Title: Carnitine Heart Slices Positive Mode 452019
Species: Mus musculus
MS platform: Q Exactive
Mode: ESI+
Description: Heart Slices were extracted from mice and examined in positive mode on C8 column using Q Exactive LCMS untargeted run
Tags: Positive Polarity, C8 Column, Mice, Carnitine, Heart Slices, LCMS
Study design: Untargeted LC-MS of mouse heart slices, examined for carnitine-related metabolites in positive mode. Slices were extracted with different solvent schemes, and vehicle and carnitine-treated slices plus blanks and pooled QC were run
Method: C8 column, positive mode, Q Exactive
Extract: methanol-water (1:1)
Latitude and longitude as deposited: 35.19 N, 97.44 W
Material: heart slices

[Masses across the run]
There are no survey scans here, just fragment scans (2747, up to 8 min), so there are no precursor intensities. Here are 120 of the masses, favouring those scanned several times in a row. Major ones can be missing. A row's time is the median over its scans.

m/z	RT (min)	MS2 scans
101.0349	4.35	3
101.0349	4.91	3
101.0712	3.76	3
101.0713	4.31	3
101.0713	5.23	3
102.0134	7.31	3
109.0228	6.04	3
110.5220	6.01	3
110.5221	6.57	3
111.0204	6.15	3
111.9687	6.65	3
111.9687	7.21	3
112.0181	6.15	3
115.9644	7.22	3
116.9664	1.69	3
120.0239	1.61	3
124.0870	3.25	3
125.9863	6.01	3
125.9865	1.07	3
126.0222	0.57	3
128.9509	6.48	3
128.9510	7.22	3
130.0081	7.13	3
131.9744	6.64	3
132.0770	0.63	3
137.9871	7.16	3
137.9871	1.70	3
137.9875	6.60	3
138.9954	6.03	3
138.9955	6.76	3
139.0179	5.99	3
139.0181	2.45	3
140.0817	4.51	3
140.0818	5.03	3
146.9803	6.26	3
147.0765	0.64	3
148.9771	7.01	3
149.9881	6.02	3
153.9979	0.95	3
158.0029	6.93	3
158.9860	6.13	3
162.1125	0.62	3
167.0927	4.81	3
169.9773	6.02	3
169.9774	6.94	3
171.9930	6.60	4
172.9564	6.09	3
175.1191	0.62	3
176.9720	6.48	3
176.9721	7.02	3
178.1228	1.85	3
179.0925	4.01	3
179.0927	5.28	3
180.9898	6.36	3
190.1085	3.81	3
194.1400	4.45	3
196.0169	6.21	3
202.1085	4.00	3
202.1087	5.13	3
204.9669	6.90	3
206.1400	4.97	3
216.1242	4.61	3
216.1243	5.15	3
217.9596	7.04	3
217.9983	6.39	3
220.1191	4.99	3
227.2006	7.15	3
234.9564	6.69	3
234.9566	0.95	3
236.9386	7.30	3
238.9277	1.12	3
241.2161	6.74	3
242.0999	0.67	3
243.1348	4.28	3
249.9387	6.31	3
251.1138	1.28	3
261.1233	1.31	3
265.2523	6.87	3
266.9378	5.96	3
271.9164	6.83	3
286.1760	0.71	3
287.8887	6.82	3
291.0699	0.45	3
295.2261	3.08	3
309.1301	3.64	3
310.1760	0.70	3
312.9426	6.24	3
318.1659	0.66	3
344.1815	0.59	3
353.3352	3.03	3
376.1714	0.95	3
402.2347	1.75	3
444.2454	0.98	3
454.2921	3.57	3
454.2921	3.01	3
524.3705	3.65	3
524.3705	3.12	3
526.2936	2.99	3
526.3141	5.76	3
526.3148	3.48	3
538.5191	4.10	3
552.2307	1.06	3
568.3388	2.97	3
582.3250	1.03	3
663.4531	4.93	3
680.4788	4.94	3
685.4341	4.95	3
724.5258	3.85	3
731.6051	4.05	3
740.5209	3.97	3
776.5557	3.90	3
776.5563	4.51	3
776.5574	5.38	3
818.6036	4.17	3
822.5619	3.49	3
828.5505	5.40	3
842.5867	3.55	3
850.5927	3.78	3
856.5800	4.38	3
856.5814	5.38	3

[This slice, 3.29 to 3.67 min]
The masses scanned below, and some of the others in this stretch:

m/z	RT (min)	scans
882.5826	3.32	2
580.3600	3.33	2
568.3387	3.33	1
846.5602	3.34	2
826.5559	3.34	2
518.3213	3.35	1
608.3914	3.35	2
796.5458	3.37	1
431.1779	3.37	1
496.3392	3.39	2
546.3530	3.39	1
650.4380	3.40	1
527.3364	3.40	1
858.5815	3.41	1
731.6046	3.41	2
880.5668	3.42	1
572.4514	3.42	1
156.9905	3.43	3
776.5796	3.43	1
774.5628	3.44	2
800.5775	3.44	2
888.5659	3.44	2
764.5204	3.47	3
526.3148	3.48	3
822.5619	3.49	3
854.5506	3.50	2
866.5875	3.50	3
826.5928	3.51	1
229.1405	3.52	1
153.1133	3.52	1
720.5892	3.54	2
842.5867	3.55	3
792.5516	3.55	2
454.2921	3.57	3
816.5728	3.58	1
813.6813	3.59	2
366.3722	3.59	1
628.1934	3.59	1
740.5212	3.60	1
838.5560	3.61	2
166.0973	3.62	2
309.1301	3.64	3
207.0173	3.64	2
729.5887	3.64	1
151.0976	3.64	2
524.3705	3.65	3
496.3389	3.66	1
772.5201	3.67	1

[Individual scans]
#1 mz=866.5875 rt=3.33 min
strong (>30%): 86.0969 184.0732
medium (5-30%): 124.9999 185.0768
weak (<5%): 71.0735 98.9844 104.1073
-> A weak lead: PC 40:6;O2, C48H84NO10P, [M+H]+.
Fragment ions: 86.0969 C5H12N+; 124.9999 C2H6O4P+; 184.0732 C5H15NO4P+

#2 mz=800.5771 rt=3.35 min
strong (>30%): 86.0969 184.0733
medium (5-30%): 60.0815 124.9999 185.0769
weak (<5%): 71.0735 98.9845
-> Best ion formula, uncertain: C44H83NO9P+. Likely class: Glycerophospholipids.
Fragment ions: 60.0815 C3H10N+; 86.0969 C5H12N+; 124.9999 C2H6O4P+; 184.0733 C5H15NO4P+

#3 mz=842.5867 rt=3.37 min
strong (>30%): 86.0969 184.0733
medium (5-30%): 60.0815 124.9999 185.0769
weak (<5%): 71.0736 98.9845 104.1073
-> A weak lead: PC 38:4;O2, C46H84NO10P, [M+H]+.
Fragment ions: 60.0815 C3H10N+; 86.0969 C5H12N+; 98.9845 H4O4P+; 104.1073 C5H14NO+; 124.9999 C2H6O4P+; 184.0733 C5H15NO4P+

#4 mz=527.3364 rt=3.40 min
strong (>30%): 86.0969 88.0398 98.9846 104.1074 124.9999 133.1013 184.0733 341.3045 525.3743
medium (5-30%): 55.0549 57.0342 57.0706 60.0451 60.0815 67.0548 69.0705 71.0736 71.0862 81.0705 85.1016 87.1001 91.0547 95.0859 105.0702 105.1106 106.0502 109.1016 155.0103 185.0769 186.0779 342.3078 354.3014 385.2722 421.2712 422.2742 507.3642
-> Fragments with one fitting formula: 133.1013 C10H13+, 109.1016 C8H13+, 106.0502 C3H8NO3+, 105.0702 C8H9+, 104.1074 C5H14NO+, 95.0859 C7H11+, 91.0547 C7H7+, 88.0398 C3H6NO2+, 86.0969 C5H12N+, 85.1016 C6H13+, 81.0705 C6H9+, 71.0862 C5H11+, 69.0705 C5H9+, 67.0548 C5H7+, 60.0815 C3H10N+, 60.0451 C2H6NO+, 57.0706 C4H9+, 57.0342 C3H5O+, 55.0549 C4H7+.

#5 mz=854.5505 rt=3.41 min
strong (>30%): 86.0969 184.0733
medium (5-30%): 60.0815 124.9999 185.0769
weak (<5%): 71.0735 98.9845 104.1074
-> A weak lead: PC 38:6;O3, C46H80NO11P, [M+H]+.
Fragment ions: 60.0815 C3H10N+; 86.0969 C5H12N+; 124.9999 C2H6O4P+; 184.0733 C5H15NO4P+

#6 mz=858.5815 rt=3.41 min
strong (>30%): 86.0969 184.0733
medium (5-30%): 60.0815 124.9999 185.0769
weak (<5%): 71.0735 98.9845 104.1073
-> Best ion formula, uncertain: C46H85NO11P+. Likely class: Glycerophospholipids.
Fragment ions: 60.0815 C3H10N+; 86.0969 C5H12N+; 124.9999 C2H6O4P+; 184.0733 C5H15NO4P+

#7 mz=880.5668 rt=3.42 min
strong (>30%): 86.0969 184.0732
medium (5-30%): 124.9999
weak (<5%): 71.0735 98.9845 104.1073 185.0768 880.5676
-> Best ion formula, uncertain: C46H84NNaO11P+. Likely class: Glycerophospholipids. This ion alone may not settle the call.
Fragment ions: 86.0969 C5H12N+; 880.5676 C46H84NNaO11P+ (precursor)

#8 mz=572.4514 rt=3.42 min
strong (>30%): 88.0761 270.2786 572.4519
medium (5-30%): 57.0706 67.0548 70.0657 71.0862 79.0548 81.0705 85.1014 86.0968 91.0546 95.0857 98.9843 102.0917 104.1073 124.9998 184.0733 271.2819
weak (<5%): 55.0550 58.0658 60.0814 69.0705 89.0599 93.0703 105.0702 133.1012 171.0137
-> Candidate ion formulas, none certain: C32H62NO7+ 0.83. If C32H62NO7+: peaks explained: 270.2786 C17H36NO+, 133.1012 C10H13+, 104.1073 C5H14NO+, 102.0917 C5H12NO+, 95.0857 C7H11+, 93.0703 C7H9+, 91.0546 C7H7+, 88.0761 C4H10NO+, 86.0968 C5H12N+, 85.1014 C6H13+, 81.0705 C6H9+, 79.0548 C6H7+, 71.0862 C5H11+, 70.0657 C4H8N+, 69.0705 C5H9+, 67.0548 C5H7+, 57.0706 C4H9+, 55.0550 C4H7+.

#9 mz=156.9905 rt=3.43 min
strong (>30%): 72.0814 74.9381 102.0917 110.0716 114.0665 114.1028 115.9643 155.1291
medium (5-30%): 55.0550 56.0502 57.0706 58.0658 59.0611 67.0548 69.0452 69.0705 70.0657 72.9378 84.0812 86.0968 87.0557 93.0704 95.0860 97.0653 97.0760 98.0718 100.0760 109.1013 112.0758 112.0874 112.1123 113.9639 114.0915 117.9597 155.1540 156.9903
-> Not annotated.

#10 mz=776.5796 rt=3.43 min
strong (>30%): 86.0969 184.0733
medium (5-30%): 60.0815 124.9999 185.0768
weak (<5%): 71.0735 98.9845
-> C42H83NO9P+; most likely C42H82NO9P as [M+H]+. No structure assigned. Likely class: Glycerophospholipids.
Fragment ions: 60.0815 C3H10N+; 86.0969 C5H12N+; 124.9999 C2H6O4P+; 184.0733 C5H15NO4P+

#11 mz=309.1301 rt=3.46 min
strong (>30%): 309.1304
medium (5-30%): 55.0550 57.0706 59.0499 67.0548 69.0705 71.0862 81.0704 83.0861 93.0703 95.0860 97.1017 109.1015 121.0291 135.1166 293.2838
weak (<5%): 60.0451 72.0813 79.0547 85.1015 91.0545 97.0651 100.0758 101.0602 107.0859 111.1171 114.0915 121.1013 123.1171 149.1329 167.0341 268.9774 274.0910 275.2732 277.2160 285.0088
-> Best ion formula, uncertain: C14H22NaO6+. This ion alone may not settle the call.
Fragment ions: 55.0550 C4H7+; 57.0706 C4H9+; 59.0499 C3H7O+; 67.0548 C5H7+; 69.0705 C5H9+; 71.0862 C5H11+; 79.0547 C6H7+; 81.0704 C6H9+; 83.0861 C6H11+; 85.1015 C6H13+; 91.0545 C7H7+; 93.0703 C7H9+; 95.0860 C7H11+; 97.0651 C6H9O+; 97.1017 C7H13+; 101.0602 C5H9O2+; 107.0859 C8H11+; 109.1015 C8H13+; 111.1171 C8H15+; 121.0291 C7H5O2+; 121.1013 C9H13+; 123.1171 C9H15+; 135.1166 C10H15+; 149.1329 C11H17+; 167.0341 C8H7O4+; 309.1304 C14H22NaO6+ (precursor)

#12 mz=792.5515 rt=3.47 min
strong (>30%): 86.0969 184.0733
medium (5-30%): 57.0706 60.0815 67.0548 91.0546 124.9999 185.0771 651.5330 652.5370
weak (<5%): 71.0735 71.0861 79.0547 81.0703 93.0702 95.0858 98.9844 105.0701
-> Best ion formula, uncertain: C45H79NO8P+. Likely class: Glycerophospholipids.
Fragment ions: 57.0706 C4H9+; 60.0815 C3H10N+; 67.0548 C5H7+; 79.0547 C6H7+; 81.0703 C6H9+; 86.0969 C5H12N+; 91.0546 C7H7+; 95.0858 C7H11+; 98.9844 H4O4P+; 124.9999 C2H6O4P+; 184.0733 C5H15NO4P+

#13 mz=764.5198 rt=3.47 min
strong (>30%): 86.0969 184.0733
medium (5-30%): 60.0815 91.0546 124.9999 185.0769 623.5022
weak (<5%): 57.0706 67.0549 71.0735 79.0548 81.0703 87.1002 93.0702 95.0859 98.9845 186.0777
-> Best ion formula, uncertain: C43H75NO8P+. Likely class: Glycerophospholipids.
Fragment ions: 60.0815 C3H10N+; 67.0549 C5H7+; 86.0969 C5H12N+; 91.0546 C7H7+; 124.9999 C2H6O4P+; 184.0733 C5H15NO4P+

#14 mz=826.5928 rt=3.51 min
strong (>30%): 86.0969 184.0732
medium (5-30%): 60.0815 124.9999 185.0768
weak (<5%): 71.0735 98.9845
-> C46H85NO9P+; most likely C46H84NO9P as [M+H]+. No structure assigned. Likely class: Glycerophospholipids.
Fragment ions: 60.0815 C3H10N+; 86.0969 C5H12N+; 124.9999 C2H6O4P+; 184.0732 C5H15NO4P+

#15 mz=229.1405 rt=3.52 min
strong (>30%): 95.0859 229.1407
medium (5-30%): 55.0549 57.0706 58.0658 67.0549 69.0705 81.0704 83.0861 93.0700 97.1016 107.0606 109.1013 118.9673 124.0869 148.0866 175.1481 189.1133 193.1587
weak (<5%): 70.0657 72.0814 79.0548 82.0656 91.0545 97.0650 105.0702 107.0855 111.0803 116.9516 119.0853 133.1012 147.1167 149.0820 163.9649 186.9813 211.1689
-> Fragments with one fitting formula: 148.0866 C8H10N3+, 124.0869 C6H10N3+, 57.0706 C4H9+. Candidate ion formulas, none certain: C8H17N6O2+ 0.21.

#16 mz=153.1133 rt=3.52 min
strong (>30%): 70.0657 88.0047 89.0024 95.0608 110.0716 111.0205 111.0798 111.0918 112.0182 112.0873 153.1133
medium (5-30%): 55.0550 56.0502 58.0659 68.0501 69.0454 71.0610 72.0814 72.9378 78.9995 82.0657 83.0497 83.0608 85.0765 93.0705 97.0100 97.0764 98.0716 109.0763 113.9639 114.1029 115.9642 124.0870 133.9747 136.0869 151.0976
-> Best ion formula, uncertain: C7H13N4+.
Fragment ions: 55.0550 C4H7+; 56.0502 C3H6N+; 58.0659 C3H8N+; 68.0501 C4H6N+; 69.0454 C3H5N2+; 70.0657 C4H8N+; 71.0610 C3H7N2+; 72.0814 C4H10N+; 82.0657 C5H8N+; 83.0608 C4H7N2+; 85.0765 C4H9N2+; 95.0608 C5H7N2+; 97.0764 C5H9N2+; 98.0716 C4H8N3+; 109.0763 C6H9N2+; 110.0716 C5H8N3+; 111.0918 C6H11N2+; 112.0873 C5H10N3+; 114.1029 C5H12N3+; 124.0870 C6H10N3+; 136.0869 C7H10N3+; 153.1133 C7H13N4+ (precursor)

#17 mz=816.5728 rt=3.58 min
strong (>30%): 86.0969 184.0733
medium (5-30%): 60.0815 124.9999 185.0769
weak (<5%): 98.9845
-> Best ion formula, uncertain: C44H83NO10P+. Likely class: Glycerophospholipids.
Fragment ions: 60.0815 C3H10N+; 86.0969 C5H12N+; 124.9999 C2H6O4P+; 184.0733 C5H15NO4P+

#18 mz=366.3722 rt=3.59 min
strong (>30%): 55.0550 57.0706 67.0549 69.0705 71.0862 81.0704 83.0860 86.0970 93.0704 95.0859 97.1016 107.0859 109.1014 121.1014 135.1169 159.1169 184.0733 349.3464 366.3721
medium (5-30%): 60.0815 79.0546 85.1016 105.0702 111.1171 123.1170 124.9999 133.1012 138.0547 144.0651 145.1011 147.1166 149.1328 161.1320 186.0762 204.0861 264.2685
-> Precursor loses NH3 to 349.3464. Fragments with one fitting formula: 159.1169 C12H15+, 149.1328 C11H17+, 147.1166 C11H15+, 145.1011 C11H13+, 144.0651 C6H10NO3+, 135.1169 C10H15+, 133.1012 C10H13+, 123.1170 C9H15+, 121.1014 C9H13+, 111.1171 C8H15+, 109.1014 C8H13+, 107.0859 C8H11+, 105.0702 C8H9+, 97.1016 C7H13+, 95.0859 C7H11+, 93.0704 C7H9+, 86.0970 C5H12N+, 85.1016 C6H13+, 83.0860 C6H11+, 81.0704 C6H9+, 79.0546 C6H7+, 71.0862 C5H11+, 69.0705 C5H9+, 67.0549 C5H7+, 60.0815 C3H10N+, 57.0706 C4H9+, 55.0550 C4H7+.

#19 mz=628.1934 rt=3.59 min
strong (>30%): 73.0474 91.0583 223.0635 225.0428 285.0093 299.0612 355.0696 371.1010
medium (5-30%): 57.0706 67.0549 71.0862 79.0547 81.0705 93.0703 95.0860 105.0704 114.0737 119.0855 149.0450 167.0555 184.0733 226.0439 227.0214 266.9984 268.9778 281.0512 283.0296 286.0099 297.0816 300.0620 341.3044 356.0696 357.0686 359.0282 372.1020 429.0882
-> Likely siloxane background ion.

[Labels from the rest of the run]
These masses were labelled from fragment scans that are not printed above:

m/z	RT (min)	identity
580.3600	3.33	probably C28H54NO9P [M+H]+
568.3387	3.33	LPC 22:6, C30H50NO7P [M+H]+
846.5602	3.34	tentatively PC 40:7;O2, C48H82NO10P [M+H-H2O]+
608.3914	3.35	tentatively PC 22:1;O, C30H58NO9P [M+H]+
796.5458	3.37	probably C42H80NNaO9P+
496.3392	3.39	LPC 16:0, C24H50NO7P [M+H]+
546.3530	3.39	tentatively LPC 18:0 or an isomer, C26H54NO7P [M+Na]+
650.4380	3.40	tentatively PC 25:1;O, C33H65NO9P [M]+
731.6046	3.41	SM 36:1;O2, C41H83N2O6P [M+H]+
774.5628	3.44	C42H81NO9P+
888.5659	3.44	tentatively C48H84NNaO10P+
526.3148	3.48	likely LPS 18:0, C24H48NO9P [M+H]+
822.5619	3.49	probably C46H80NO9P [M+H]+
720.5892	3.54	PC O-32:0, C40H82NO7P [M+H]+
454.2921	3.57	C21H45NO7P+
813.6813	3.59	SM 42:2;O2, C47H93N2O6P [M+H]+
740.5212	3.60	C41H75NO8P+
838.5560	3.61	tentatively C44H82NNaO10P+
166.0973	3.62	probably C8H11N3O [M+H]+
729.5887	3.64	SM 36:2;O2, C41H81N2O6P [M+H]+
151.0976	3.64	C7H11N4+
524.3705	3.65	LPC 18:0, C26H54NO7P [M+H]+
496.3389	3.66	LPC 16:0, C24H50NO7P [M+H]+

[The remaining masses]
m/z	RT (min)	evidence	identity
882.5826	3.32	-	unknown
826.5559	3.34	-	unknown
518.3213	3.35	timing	probably [M+Na]+ of the molecule that gives 496.3392 (LPC 16:0)
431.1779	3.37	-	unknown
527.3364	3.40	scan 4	unknown
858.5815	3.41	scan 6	tentatively C46H85NO11P+
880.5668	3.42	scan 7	tentatively C46H84NNaO11P+
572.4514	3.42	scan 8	unknown
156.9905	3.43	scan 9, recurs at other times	unknown (perhaps background, or a peak's tail)
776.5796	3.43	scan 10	probably C42H82NO9P [M+H]+
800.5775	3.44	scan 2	tentatively C44H83NO9P+
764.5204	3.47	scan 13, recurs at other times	tentatively C43H75NO8P+ (perhaps background, or a peak's tail)
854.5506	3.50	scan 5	tentatively PC 38:6;O3, C46H80NO11P [M+H]+
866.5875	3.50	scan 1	tentatively PC 40:6;O2, C48H84NO10P [M+H]+
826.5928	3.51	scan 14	probably C46H84NO9P [M+H]+
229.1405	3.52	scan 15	unknown
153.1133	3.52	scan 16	tentatively C7H13N4+
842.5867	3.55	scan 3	tentatively PC 38:4;O2, C46H84NO10P [M+H]+
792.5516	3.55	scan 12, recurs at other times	tentatively C45H79NO8P+ (perhaps background, or a peak's tail)
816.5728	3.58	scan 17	tentatively C44H83NO10P+
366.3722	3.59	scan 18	unknown
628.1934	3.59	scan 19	probably a siloxane background ion
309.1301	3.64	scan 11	tentatively C14H22NaO6+
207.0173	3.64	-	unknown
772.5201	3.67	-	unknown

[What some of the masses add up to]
- At 3.39 min, 2 masses probably come from one molecule, LPC 16:0 (C24H50NO7P): 496.3392 [M+H]+ and 518.3213 [M+Na]+.